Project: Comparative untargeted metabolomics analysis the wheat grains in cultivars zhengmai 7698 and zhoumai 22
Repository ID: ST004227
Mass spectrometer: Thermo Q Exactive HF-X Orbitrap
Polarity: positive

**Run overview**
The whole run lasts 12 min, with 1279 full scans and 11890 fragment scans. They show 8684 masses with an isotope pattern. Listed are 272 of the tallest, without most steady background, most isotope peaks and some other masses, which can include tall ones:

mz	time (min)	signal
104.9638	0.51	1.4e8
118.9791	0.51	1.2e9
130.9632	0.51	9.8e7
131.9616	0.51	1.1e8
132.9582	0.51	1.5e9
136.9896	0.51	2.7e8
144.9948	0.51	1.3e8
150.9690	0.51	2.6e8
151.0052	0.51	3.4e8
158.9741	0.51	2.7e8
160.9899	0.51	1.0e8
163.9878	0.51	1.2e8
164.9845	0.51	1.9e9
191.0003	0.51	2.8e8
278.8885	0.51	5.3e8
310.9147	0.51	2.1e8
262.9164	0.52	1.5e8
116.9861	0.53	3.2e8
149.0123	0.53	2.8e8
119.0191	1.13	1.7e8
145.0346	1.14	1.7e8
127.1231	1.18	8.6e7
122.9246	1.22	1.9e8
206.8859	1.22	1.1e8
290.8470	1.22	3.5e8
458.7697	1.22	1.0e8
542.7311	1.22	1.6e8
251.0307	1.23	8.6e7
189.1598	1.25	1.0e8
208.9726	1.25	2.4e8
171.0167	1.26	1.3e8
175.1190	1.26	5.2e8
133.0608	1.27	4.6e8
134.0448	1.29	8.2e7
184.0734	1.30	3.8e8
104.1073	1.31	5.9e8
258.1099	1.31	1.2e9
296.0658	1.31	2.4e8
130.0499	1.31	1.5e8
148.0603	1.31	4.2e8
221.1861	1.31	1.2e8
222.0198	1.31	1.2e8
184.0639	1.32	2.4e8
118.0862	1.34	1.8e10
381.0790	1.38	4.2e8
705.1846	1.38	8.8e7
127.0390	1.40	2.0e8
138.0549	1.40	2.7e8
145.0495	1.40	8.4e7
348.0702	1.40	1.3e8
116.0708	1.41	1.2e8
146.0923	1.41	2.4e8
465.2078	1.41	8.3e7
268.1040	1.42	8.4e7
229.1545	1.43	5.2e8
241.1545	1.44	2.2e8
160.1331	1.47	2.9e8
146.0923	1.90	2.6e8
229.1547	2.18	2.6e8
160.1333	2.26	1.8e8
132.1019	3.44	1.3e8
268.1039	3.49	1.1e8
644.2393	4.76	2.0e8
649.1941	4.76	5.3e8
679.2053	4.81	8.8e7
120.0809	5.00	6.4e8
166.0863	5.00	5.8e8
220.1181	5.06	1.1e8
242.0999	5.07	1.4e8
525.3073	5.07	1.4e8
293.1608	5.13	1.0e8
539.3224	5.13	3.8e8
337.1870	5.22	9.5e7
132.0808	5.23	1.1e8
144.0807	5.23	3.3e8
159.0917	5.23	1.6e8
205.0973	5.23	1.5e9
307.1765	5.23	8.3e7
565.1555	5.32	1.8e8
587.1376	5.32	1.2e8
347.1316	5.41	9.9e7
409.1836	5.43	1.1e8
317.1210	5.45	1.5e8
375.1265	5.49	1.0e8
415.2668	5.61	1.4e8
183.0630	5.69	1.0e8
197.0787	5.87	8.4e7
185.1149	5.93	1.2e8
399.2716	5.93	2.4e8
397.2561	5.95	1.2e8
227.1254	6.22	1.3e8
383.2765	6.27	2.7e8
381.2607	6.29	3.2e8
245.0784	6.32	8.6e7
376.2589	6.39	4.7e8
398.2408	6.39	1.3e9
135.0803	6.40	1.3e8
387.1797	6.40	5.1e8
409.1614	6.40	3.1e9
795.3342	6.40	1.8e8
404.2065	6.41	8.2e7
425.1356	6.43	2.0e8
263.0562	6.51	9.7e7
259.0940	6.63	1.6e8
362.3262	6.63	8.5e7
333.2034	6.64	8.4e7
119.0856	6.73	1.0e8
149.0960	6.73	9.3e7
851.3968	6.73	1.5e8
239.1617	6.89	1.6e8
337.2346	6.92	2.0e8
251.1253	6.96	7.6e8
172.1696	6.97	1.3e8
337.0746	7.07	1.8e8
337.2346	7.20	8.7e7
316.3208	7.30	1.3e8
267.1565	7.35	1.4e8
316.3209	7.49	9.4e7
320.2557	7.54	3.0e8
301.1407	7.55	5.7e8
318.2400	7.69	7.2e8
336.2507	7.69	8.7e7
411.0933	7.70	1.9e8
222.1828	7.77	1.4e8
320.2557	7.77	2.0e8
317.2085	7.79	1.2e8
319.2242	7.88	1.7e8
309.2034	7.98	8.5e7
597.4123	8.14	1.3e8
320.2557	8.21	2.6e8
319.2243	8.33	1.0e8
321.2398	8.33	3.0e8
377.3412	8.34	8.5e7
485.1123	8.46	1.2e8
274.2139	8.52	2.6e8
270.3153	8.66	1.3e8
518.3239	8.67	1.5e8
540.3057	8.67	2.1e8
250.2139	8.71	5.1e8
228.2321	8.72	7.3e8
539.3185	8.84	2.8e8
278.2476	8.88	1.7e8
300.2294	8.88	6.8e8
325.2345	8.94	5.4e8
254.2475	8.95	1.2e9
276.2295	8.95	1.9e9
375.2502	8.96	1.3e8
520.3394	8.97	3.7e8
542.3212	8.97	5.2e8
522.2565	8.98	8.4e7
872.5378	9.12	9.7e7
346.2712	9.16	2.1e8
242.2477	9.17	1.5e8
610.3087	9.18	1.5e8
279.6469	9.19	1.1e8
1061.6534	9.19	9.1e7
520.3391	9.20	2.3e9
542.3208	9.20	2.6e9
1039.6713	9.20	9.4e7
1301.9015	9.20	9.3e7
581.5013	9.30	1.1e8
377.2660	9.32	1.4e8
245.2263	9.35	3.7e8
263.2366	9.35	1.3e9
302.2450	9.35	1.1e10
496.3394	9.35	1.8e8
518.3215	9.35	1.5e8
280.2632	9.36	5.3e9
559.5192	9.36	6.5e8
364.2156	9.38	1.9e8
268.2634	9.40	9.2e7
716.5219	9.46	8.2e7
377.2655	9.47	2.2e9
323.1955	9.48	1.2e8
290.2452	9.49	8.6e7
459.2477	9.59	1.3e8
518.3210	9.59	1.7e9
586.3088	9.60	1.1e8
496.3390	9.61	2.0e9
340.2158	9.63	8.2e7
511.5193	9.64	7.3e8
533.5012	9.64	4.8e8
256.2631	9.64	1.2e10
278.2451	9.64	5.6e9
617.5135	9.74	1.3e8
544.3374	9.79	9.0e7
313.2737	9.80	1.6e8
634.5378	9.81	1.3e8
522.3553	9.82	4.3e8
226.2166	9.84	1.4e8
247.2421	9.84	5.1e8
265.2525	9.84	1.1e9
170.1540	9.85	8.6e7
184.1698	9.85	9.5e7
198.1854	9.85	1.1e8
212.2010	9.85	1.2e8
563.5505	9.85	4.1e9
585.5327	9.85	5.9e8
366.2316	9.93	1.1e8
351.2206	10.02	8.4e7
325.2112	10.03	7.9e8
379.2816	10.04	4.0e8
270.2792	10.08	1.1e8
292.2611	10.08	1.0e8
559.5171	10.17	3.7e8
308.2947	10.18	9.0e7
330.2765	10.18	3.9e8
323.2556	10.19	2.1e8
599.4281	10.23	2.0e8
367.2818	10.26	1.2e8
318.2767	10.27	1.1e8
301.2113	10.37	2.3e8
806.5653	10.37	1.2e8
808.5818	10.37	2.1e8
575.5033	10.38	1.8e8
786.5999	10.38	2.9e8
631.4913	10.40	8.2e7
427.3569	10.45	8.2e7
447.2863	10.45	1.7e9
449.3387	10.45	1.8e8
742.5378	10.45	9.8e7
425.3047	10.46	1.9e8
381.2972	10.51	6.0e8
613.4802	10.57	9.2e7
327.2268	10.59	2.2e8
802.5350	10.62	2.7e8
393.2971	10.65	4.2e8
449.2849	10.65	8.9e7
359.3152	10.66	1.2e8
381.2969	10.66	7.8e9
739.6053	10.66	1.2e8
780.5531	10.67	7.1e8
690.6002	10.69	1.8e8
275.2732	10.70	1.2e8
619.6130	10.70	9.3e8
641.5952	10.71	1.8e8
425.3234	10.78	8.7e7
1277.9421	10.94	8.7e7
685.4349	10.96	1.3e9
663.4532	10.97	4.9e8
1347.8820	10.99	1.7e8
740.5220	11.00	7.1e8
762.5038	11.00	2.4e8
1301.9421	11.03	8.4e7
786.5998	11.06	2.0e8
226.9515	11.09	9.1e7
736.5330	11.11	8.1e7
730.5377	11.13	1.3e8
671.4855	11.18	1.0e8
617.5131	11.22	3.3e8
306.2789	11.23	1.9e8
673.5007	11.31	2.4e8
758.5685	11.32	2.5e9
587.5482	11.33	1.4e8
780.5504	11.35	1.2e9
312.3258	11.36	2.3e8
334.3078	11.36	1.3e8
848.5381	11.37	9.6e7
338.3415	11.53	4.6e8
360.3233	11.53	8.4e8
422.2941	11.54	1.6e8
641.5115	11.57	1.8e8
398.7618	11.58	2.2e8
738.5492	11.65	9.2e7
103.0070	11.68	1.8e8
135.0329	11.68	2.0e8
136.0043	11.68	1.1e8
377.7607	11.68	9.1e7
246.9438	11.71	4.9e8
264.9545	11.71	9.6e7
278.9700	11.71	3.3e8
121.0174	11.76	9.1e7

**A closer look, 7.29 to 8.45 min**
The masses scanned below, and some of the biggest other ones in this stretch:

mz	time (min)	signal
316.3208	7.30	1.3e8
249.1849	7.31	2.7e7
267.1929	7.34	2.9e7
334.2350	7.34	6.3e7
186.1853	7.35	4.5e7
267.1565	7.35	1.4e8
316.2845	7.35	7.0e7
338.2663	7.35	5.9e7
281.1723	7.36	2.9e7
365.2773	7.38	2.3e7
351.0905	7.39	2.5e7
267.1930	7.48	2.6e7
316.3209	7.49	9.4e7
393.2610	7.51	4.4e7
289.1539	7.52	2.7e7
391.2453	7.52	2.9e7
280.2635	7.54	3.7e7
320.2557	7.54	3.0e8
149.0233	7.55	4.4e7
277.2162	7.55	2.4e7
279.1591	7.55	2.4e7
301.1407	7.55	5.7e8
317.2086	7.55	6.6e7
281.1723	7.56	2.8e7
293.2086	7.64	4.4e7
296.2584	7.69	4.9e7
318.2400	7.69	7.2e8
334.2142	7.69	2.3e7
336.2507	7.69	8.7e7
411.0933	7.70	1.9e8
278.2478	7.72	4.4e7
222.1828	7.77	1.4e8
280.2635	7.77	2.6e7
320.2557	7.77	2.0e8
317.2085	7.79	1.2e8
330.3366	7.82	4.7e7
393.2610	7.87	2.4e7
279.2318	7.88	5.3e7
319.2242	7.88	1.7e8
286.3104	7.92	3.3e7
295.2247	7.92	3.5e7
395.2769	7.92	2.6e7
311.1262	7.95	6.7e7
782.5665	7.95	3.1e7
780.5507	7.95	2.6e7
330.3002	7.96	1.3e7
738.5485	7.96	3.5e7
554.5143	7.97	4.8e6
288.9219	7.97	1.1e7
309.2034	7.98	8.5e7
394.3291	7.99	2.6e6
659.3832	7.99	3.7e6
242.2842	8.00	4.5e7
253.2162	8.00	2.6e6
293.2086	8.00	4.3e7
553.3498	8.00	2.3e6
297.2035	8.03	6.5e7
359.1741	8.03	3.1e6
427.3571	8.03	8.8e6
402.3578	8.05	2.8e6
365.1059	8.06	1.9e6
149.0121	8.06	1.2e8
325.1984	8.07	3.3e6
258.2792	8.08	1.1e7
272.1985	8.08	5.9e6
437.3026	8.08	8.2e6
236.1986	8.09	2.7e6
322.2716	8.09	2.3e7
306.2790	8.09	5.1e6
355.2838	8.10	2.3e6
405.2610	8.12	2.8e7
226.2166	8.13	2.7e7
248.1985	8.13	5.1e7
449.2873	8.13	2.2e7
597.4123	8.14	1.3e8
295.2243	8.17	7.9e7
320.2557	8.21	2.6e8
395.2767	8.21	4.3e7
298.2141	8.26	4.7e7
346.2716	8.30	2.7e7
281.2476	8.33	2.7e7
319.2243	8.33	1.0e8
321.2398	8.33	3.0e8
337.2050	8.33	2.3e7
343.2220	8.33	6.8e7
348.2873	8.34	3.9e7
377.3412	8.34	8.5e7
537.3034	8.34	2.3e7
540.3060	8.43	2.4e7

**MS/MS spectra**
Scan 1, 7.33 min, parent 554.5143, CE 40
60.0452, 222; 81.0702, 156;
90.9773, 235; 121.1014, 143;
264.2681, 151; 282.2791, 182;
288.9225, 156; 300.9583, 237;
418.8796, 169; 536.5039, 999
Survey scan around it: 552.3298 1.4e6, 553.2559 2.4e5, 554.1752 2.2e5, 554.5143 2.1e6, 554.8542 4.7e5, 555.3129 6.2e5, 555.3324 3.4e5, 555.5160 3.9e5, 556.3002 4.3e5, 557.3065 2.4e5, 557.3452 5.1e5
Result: Probably Cer 34:1;O3, C34H67NO4, as [M+H]+. Estimated probability 0.83.
Peak assignments:
m/z 60.0452 C2H6NO+
m/z 81.0702 C6H9+
m/z 121.1014 C9H13+
m/z 264.2681 C18H34N+
m/z 282.2791 C18H36NO+
m/z 536.5039 C34H66NO3+ loss of H2O

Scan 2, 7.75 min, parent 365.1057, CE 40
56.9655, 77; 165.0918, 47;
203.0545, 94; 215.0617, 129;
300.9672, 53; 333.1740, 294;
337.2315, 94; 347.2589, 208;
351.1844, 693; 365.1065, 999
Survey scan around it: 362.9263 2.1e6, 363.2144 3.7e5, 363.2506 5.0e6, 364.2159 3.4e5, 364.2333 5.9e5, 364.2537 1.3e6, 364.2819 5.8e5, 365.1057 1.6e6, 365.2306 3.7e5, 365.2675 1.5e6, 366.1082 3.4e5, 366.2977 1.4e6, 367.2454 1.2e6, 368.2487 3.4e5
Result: Fragments with one fitting formula: 165.0918 C10H13O2+. The spectrum may be mixed.

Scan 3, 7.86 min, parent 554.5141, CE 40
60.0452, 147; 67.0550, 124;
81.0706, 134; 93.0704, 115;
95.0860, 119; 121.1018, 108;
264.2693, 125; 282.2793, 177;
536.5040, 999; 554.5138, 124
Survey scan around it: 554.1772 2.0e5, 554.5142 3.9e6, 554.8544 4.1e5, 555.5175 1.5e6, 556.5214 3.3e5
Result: Probably Cer 34:1;O3, C34H67NO4, as [M+H]+. Estimated probability 0.83.
Peak assignments:
m/z 60.0452 C2H6NO+
m/z 67.0550 C5H7+
m/z 81.0706 C6H9+
m/z 93.0704 C7H9+
m/z 95.0860 C7H11+
m/z 121.1018 C9H13+
m/z 264.2693 C18H34N+
m/z 282.2793 C18H36NO+
m/z 536.5040 C34H66NO3+ loss of H2O
m/z 554.5138 C34H68NO4+ (precursor)

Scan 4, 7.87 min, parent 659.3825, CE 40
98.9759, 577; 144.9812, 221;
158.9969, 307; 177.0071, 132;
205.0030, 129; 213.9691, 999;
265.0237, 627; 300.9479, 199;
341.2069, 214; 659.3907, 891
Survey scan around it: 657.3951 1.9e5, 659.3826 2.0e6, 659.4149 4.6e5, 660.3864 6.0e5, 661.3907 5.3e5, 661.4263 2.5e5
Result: Unassigned.

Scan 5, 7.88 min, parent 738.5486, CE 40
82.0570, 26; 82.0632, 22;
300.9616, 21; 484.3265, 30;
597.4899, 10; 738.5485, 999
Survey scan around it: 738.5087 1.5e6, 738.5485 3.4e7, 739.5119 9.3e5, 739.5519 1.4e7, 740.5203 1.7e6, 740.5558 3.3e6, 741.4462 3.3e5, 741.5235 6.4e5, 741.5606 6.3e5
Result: Ion formula probably C40H77NNaO9+. Another ion of the same compound would help confirm this. Estimated probability 0.73.
Peak assignments:
m/z 82.0632 C3H9NNa+
m/z 597.4899 C39H65O4+
m/z 738.5485 C40H77NNaO9+ (precursor)

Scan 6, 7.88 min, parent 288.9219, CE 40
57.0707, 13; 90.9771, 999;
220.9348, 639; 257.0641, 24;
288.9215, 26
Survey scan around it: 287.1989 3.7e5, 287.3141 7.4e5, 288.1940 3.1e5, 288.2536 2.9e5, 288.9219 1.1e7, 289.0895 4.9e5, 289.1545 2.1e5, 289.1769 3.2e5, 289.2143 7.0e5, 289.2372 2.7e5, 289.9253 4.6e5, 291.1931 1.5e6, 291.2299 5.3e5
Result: Reads as inorganic or metal-containing ion. Estimated probability 0.65.

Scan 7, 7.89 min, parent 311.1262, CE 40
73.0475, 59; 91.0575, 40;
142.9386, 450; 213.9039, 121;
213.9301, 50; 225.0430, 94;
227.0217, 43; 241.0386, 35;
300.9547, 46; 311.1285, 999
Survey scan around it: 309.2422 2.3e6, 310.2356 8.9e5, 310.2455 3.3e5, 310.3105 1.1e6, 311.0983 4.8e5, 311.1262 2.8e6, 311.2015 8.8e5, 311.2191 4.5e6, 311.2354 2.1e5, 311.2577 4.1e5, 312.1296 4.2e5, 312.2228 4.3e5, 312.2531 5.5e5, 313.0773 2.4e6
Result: No confident match or formula. The spectrum may be mixed.

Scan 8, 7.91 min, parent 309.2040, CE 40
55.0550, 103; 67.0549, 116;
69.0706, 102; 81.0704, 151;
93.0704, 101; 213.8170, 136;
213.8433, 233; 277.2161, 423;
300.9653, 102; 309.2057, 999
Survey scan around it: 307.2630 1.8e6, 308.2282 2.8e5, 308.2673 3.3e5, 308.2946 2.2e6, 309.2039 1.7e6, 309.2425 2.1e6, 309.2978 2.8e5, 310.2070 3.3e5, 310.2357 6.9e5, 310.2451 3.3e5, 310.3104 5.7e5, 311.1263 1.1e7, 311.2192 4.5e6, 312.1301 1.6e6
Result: Ion formula probably C16H30NaO4+. Estimated probability 0.86. Class: Carboxylic acids and derivatives. This scan alone may not settle the call. The spectrum may be mixed.
Peak assignments:
m/z 55.0550 C4H7+
m/z 67.0549 C5H7+
m/z 69.0706 C5H9+
m/z 81.0704 C6H9+
m/z 93.0704 C7H9+
m/z 309.2057 C16H30NaO4+ (precursor)

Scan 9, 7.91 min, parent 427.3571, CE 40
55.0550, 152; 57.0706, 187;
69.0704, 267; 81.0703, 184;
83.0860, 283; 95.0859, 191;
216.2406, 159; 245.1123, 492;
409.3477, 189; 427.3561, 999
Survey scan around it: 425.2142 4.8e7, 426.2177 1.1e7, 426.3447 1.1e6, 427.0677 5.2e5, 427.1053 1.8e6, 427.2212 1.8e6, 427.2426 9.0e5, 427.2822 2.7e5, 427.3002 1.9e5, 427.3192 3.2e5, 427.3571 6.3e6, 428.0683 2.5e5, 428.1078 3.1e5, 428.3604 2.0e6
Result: C29H47O2+; most likely C29H46O2 as [M+H]+. No structure assigned. Estimated probability 0.88.
Possible structures for C29H46O2 [M+H]+ (probability):
6-Hydroxystigmasta-4,22-dien-3-one, CCC(C=CC(C)C1CCC2C3CC(O)C4=CC(=O)CCC4(C)C3CCC12C)C(C)C: 0.10
7-Oxostigmasterol, CCC(C=CC(C)C1CCC2C3C(=O)C=C4CC(O)CCC4(C)C3CCC12C)C(C)C: 0.10
CCC(C=CC(C)C1CCC2C3CC(=O)C4CC5OC5CC4(C)C3CCC12C)C(C)C: 0.07
CCC(C=CC(C)C1CCC2C3CC=C4CC(O)CC(=O)C4(C)C3CCC12C)C(C)C: 0.04
not listed: 0.69
Peak assignments:
m/z 55.0550 C4H7+
m/z 57.0706 C4H9+
m/z 69.0704 C5H9+
m/z 81.0703 C6H9+
m/z 83.0860 C6H11+
m/z 95.0859 C7H11+
m/z 409.3477 C29H45O+ loss of H2O
m/z 427.3561 C29H47O2+ (precursor)

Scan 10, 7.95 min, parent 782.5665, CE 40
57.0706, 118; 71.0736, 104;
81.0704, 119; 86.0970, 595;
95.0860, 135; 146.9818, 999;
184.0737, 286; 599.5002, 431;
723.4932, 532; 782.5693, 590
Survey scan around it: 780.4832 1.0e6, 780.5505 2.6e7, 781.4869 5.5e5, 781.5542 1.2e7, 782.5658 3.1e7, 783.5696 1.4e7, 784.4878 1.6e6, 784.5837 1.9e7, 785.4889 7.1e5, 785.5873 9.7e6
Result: Ion formula probably C42H82NNaO8P+. Estimated probability 0.64.
Peak assignments:
m/z 57.0706 C4H9+
m/z 81.0704 C6H9+
m/z 86.0970 C5H12N+
m/z 95.0860 C7H11+
m/z 146.9818 C2H5NaO4P+
m/z 599.5002 C37H68NaO4+
m/z 723.4932 C39H73NaO8P+ loss of C3H9N
m/z 782.5693 C42H82NNaO8P+ (precursor)

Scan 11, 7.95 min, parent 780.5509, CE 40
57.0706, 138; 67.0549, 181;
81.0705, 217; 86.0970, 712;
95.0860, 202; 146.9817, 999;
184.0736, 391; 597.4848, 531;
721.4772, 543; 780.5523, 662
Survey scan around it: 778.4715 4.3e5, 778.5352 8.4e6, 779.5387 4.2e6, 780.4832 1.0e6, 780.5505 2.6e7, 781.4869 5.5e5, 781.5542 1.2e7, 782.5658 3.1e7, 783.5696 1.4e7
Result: Ion formula C42H80NNaO8P+; adduct and structure open. Estimated probability 0.96.
Peak assignments:
m/z 57.0706 C4H9+
m/z 67.0549 C5H7+
m/z 81.0705 C6H9+
m/z 86.0970 C5H12N+
m/z 95.0860 C7H11+
m/z 146.9817 C2H5NaO4P+
m/z 721.4772 C39H71NaO8P+ loss of C3H9N
m/z 780.5523 C42H80NNaO8P+ (precursor)

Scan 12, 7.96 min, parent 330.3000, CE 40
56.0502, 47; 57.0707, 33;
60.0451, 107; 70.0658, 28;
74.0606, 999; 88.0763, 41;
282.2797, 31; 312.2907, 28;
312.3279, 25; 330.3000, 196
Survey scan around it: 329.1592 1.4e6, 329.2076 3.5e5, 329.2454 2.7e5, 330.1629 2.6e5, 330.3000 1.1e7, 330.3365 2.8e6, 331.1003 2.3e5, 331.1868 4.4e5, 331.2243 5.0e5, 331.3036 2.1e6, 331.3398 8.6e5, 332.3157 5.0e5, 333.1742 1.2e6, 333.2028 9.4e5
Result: Ion formula C19H40NO3+; adduct and structure open. Estimated probability 1.00.
Peak assignments:
m/z 56.0502 C3H6N+
m/z 60.0451 C2H6NO+
m/z 74.0606 C3H8NO+
m/z 88.0763 C4H10NO+
m/z 330.3000 C19H40NO3+ (precursor)

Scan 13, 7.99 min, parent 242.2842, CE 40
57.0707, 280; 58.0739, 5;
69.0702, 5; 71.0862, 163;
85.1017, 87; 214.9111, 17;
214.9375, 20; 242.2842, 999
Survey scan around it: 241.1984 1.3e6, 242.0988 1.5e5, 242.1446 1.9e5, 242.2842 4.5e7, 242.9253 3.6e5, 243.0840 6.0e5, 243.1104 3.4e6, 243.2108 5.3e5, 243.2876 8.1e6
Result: Ion formula C16H36N+; adduct and structure open. Estimated probability 1.00.
Peak assignments:
m/z 57.0707 C4H9+
m/z 71.0862 C5H11+
m/z 85.1017 C6H13+
m/z 242.2842 C16H36N+ (precursor)

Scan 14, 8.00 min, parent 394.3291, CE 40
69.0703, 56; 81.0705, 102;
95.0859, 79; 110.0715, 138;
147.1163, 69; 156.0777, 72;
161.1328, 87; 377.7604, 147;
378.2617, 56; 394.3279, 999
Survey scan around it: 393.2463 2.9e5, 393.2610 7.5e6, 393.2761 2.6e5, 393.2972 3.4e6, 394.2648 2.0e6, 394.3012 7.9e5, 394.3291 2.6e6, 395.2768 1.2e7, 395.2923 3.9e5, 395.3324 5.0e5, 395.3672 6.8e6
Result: Fragments with one fitting formula: 161.1328 C12H17+, 110.0715 C5H8N3+, 95.0859 C7H11+, 81.0705 C6H9+, 69.0703 C5H9+. Commonly read as 110.0715 (histidine immonium), though other structures fit. The spectrum may be mixed.

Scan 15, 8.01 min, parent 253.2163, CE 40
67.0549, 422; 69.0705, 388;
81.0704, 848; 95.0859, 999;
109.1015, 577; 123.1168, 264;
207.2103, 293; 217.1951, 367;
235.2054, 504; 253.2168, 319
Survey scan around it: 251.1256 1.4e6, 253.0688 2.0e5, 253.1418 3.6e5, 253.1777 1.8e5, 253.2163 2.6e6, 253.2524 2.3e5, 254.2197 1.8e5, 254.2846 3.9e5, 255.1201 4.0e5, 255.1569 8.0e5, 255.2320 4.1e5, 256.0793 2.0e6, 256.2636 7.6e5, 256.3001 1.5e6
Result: Ion formula C16H29O2+; adduct and structure open. Estimated probability 1.00.
Peak assignments:
m/z 67.0549 C5H7+
m/z 69.0705 C5H9+
m/z 81.0704 C6H9+
m/z 95.0859 C7H11+
m/z 109.1015 C8H13+
m/z 123.1168 C9H15+
m/z 207.2103 C15H27+ loss of CH2O2
m/z 217.1951 C16H25+ loss of 2 H2O
m/z 235.2054 C16H27O+ loss of H2O
m/z 253.2168 C16H29O2+ (precursor)

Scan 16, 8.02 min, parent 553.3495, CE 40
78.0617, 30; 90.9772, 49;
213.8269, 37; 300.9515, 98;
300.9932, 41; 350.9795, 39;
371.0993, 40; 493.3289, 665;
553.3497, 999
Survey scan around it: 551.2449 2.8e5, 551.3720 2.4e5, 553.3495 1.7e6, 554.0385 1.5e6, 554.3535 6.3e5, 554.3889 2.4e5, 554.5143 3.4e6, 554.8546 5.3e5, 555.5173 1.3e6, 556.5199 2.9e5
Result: Ion formula probably C32H50NaO6+. Estimated probability 0.55.
Possible structures for C32H50O6 [M+Na]+ (probability):
CC(=O)OC1CC(C)C2=C3CC(O)C4C5(C)CCC(=O)C(C)(C)C5CCC4(C)C3(C)CC2OC1C(C)(C)O: 0.12
not listed: 0.88
Peak assignments:
m/z 493.3289 C30H46NaO4+ loss of C2H4O2
m/z 553.3497 C32H50NaO6+ (precursor)

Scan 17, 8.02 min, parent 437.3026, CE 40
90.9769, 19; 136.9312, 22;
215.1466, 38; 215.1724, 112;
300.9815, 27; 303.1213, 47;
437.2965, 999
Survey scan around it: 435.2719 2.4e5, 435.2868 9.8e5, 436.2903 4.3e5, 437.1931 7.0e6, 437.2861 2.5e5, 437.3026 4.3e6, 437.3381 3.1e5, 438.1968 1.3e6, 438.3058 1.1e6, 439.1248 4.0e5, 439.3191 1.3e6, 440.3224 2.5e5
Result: Ion formula C27H42NaO3+; adduct and structure open. Another ion of the same compound would help confirm this. The spectrum may be mixed.

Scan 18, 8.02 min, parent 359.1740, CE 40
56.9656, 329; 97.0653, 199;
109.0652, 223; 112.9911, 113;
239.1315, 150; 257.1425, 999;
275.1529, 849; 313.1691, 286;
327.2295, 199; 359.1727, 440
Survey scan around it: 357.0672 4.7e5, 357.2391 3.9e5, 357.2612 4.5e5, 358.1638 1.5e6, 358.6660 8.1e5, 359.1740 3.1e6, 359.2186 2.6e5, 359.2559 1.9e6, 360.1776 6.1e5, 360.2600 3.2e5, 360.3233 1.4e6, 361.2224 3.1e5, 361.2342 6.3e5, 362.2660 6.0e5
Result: Losses from the precursor: CH2O2 to 313.1691. Fragments with one fitting formula: 109.0652 C7H9O+, 97.0653 C6H9O+.

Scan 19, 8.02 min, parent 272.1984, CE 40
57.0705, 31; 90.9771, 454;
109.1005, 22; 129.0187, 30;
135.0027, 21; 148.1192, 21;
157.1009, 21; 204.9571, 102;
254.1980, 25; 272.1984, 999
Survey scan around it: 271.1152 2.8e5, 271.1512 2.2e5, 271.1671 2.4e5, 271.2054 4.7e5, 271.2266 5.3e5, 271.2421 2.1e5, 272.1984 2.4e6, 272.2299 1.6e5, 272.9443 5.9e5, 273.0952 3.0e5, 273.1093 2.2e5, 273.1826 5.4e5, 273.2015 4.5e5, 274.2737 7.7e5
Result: Fragments with one fitting formula: 57.0705 C4H9+.

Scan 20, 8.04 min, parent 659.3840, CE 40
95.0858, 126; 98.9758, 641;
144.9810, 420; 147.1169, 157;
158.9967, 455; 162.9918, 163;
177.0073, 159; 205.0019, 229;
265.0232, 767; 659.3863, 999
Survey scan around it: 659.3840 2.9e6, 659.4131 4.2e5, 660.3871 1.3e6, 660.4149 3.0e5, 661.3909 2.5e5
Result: Fragments with one fitting formula: 147.1169 C11H15+, 95.0858 C7H11+.

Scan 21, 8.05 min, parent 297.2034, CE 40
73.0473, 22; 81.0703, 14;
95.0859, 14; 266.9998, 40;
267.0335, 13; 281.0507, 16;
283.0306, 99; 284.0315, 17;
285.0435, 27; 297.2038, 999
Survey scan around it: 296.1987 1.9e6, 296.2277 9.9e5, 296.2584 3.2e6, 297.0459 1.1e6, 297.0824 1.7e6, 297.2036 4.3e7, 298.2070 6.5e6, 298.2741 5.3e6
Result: C15H30NaO4+; most likely C15H30O4 as [M+Na]+. No structure assigned.

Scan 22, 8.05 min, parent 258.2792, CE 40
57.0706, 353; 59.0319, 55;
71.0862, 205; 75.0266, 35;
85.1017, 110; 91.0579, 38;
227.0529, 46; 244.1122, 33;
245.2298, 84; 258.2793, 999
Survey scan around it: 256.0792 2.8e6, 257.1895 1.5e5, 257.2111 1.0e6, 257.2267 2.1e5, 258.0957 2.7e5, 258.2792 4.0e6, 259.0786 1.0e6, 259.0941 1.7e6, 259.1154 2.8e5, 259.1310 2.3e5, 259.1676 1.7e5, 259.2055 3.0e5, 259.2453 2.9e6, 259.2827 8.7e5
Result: Ion formula C16H36NO+; adduct and structure open. Estimated probability 0.99.
Peak assignments:
m/z 57.0706 C4H9+
m/z 71.0862 C5H11+
m/z 85.1017 C6H13+
m/z 258.2793 C16H36NO+ (precursor)

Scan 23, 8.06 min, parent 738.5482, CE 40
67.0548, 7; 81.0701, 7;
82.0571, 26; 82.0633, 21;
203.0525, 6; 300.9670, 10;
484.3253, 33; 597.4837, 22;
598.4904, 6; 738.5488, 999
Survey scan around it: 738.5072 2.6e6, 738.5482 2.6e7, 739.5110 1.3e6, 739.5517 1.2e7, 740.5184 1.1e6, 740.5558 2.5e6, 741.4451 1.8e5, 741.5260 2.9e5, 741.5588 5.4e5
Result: Tentatively the lipid HexCer 34:1;O3 (C40H77NO9, [M+Na]+). Estimated probability 0.57.
Peak assignments:
m/z 67.0548 C5H7+
m/z 81.0701 C6H9+
m/z 82.0633 C3H9NNa+
m/z 203.0525 C6H12NaO6+
m/z 484.3253 C24H47NNaO7+
m/z 738.5488 C40H77NNaO9+ (precursor)

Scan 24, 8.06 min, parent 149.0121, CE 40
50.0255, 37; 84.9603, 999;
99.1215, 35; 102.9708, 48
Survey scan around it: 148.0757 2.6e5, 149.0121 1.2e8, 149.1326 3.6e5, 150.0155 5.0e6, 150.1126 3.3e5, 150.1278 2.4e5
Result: Reads as inorganic or metal-containing ion. Estimated probability 0.65.

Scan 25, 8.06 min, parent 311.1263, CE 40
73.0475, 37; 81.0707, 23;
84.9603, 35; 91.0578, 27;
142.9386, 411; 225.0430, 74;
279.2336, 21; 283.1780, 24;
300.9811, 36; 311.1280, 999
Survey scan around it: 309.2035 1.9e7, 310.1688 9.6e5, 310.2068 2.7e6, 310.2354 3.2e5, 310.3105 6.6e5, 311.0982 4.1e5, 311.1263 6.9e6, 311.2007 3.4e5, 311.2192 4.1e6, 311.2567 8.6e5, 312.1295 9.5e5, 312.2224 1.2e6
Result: Fragments with one fitting formula: 81.0707 C6H9+.

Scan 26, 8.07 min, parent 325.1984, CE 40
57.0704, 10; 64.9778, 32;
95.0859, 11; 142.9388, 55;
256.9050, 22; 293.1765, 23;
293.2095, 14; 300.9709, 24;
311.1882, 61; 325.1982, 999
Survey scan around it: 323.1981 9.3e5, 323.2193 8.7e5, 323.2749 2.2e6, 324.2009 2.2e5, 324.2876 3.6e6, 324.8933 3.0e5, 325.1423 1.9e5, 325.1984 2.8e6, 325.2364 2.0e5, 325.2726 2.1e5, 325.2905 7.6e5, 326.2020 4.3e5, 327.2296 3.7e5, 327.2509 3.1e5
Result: Ion formula probably C16H30NaO5+. Another ion of the same compound would help confirm this.

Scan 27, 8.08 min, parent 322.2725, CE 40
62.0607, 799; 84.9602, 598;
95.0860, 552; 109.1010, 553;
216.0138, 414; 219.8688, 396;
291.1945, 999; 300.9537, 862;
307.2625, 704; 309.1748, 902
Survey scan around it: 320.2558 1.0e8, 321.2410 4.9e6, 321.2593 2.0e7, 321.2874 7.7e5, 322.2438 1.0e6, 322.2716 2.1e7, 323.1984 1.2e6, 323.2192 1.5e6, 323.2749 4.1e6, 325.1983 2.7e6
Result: [M+H]+ of NAE 18:3, C20H35NO2 (rule-based lipid annotation).
Peak assignments:
m/z 62.0607 C2H8NO+
m/z 95.0860 C7H11+
m/z 109.1010 C8H13+

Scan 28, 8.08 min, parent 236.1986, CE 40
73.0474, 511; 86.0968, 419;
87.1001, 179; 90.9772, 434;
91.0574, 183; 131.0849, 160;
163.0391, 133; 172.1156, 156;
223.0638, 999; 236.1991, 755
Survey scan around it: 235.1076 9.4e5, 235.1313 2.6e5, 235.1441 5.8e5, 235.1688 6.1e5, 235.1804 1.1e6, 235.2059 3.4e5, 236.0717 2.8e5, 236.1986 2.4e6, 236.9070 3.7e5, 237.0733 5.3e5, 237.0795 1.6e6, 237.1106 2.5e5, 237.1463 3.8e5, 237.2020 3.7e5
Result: Ion formula C13H27NNaO+; adduct and structure open. Another ion of the same compound would help confirm this. Some main peaks are unassigned, so the spectrum may be mixed.

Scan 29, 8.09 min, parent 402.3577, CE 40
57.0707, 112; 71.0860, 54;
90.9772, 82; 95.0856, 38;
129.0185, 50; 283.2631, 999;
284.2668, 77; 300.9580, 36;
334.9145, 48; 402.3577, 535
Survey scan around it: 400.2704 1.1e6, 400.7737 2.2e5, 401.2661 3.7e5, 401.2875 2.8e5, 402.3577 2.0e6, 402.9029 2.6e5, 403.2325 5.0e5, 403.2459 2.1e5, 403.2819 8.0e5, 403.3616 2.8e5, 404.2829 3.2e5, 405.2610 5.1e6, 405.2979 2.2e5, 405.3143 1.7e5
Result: Ion formula C23H48NO4+; adduct and structure open. Estimated probability 0.99.
Possible structures for C23H48NO4 [M]+ (probability):
2-hexadecanoyloxyethyl-bis(2-hydroxyethyl)-methylazanium, CCCCCCCCCCCCCCCC(=O)OCC[N+](C)(CCO)CCO: 0.37
not listed: 0.63
Peak assignments:
m/z 57.0707 C4H9+
m/z 71.0860 C5H11+
m/z 283.2631 C18H35O2+
m/z 402.3577 C23H48NO4+ (precursor)

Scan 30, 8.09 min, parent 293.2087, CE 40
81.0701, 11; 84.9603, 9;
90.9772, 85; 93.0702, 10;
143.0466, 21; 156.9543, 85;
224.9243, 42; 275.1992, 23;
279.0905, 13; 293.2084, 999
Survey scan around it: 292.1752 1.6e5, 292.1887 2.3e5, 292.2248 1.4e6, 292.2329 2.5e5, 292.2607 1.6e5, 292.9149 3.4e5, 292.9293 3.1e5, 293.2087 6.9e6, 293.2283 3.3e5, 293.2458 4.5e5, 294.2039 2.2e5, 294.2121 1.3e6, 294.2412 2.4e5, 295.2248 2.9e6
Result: Losses from the precursor: H2O to 275.1992. Fragments with one fitting formula: 93.0702 C7H9+, 81.0701 C6H9+.

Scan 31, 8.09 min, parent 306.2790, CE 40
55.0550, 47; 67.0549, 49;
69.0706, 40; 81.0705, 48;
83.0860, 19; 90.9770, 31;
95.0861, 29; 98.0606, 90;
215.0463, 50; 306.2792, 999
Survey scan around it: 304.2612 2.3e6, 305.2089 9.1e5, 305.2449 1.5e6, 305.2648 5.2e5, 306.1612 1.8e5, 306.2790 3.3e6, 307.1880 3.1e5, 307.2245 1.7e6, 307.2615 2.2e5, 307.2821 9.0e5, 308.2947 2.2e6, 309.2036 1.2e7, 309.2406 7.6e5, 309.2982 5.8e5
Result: C20H36NO+; most likely C20H35NO as [M+H]+. No structure assigned. Estimated probability 0.72.
Peak assignments:
m/z 55.0550 C4H7+
m/z 67.0549 C5H7+
m/z 69.0706 C5H9+
m/z 81.0705 C6H9+
m/z 83.0860 C6H11+
m/z 95.0861 C7H11+
m/z 98.0606 C5H8NO+
m/z 306.2792 C20H36NO+ (precursor)

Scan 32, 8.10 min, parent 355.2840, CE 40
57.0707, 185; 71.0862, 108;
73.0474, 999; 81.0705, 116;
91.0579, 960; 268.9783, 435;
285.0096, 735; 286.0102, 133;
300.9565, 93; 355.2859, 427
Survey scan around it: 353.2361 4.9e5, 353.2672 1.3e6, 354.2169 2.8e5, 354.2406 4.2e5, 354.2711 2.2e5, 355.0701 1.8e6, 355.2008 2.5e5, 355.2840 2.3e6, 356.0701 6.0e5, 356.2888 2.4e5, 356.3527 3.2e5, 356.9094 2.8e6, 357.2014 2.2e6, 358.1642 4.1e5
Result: Reads as siloxane background ion. Estimated probability 0.95.

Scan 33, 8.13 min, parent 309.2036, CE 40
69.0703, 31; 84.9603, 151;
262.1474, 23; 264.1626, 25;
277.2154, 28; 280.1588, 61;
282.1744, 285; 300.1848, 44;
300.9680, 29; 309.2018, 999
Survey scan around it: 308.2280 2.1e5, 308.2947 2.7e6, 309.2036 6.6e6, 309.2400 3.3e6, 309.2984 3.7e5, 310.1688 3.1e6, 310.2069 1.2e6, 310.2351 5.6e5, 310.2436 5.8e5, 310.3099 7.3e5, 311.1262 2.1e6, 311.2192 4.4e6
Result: Fragments with one fitting formula: 69.0703 C5H9+.

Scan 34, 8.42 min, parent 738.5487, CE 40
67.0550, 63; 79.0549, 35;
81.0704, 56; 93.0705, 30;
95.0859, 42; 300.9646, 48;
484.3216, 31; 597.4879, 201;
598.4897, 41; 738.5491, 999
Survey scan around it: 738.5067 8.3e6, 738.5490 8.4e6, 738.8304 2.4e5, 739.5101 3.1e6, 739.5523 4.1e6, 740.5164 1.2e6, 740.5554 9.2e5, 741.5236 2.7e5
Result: Fragments with one fitting formula: 95.0859 C7H11+, 93.0705 C7H9+, 81.0704 C6H9+, 79.0549 C6H7+, 67.0550 C5H7+. The spectrum may be mixed.

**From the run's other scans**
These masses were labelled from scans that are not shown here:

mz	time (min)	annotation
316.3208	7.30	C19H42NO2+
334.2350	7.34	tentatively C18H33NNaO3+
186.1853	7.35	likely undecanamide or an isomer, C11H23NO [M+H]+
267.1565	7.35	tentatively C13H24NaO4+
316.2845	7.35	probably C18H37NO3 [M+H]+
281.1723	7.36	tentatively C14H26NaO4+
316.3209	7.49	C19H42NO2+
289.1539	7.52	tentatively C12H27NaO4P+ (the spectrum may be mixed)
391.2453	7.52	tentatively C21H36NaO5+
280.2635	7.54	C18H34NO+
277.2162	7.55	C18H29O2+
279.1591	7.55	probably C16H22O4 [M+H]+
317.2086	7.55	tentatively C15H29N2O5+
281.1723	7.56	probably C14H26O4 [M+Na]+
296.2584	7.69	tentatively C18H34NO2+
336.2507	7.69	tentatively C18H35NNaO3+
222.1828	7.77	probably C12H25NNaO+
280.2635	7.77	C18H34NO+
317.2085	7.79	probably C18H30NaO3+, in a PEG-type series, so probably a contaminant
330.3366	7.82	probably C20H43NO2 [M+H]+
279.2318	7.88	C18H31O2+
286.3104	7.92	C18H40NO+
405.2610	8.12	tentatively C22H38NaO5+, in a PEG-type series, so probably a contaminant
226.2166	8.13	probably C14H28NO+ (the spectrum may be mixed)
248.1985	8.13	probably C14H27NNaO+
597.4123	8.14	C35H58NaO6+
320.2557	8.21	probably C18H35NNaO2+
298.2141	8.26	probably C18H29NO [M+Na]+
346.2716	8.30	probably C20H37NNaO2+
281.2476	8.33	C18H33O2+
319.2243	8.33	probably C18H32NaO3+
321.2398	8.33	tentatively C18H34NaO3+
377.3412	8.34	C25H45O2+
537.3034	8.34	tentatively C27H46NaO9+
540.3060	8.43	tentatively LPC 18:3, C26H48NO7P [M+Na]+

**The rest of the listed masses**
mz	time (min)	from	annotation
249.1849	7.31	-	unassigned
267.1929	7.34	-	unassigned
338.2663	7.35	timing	probably [M+Na]+ of the molecule that gives 316.2845 (C18H37NO3)
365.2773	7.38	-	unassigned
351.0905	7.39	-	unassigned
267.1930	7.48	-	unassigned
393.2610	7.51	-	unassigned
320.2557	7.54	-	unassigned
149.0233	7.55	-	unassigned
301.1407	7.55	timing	probably [M+Na]+ of the molecule that gives 279.1591 (C16H22O4)
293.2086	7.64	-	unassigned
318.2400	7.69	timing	probably [M+Na]+ of the molecule that gives 296.2584 (tentatively C18H33NO2)
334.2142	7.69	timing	probably [M+K]+ of the molecule that gives 296.2584 (tentatively C18H33NO2)
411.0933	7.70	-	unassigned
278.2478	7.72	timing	probably [M+H-H2O]+ of the molecule that gives 296.2584 (tentatively C18H33NO2)
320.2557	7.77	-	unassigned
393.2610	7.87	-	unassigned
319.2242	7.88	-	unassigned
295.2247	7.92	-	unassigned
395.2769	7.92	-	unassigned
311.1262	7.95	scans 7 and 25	unassigned
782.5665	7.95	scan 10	tentatively C42H82NNaO8P+
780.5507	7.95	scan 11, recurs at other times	C42H80NNaO8P+ (perhaps background, or a peak's tail)
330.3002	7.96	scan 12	C19H40NO3+
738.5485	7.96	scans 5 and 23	tentatively HexCer 34:1;O3, C40H77NO9 [M+Na]+
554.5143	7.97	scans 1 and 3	likely Cer 34:1;O3, C34H67NO4 [M+H]+
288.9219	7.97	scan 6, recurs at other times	probably an inorganic or metal-containing ion (perhaps background, or a peak's tail)
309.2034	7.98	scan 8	tentatively C16H30NaO4+ (the spectrum may be mixed)
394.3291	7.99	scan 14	unassigned
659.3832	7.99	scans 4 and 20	unassigned
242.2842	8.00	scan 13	C16H36N+
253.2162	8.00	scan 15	C16H29O2+
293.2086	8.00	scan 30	unassigned
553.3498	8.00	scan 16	tentatively C32H50NaO6+
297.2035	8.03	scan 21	probably C15H30O4 [M+Na]+
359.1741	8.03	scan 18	unassigned
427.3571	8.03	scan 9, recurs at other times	probably C29H46O2 [M+H]+ (perhaps background, or a peak's tail)
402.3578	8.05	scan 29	C23H48NO4+
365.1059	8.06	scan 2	unassigned
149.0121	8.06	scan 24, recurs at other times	probably an inorganic or metal-containing ion (perhaps background, or a peak's tail)
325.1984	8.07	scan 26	tentatively C16H30NaO5+
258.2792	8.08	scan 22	C16H36NO+
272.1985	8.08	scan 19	unassigned
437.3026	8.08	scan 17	probably C27H42NaO3+ (the spectrum may be mixed)
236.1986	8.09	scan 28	probably C13H27NNaO+ (the spectrum may be mixed)
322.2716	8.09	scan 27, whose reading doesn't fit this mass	unassigned
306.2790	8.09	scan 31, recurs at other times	probably C20H35NO [M+H]+ (perhaps background, or a peak's tail)
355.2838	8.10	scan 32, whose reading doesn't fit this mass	unassigned
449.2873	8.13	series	likely an ethoxylated polymer, one of a series 44.026 Da apart in neutral mass
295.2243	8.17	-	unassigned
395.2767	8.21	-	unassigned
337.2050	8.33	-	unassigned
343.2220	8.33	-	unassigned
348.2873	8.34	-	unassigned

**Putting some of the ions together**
- At 7.35 min, 2 masses probably come from one molecule, C18H37NO3: 316.2845 [M+H]+ and 338.2663 [M+Na]+.
- At 7.55 min, 2 masses probably come from one molecule, C16H22O4: 279.1591 [M+H]+ and 301.1407 [M+Na]+.
- At 7.69 min, 4 masses probably come from one molecule, C18H33NO2: 296.2584 [M+H]+, 318.2400 [M+Na]+, 334.2142 [M+K]+ and 278.2478 [M+H-H2O]+.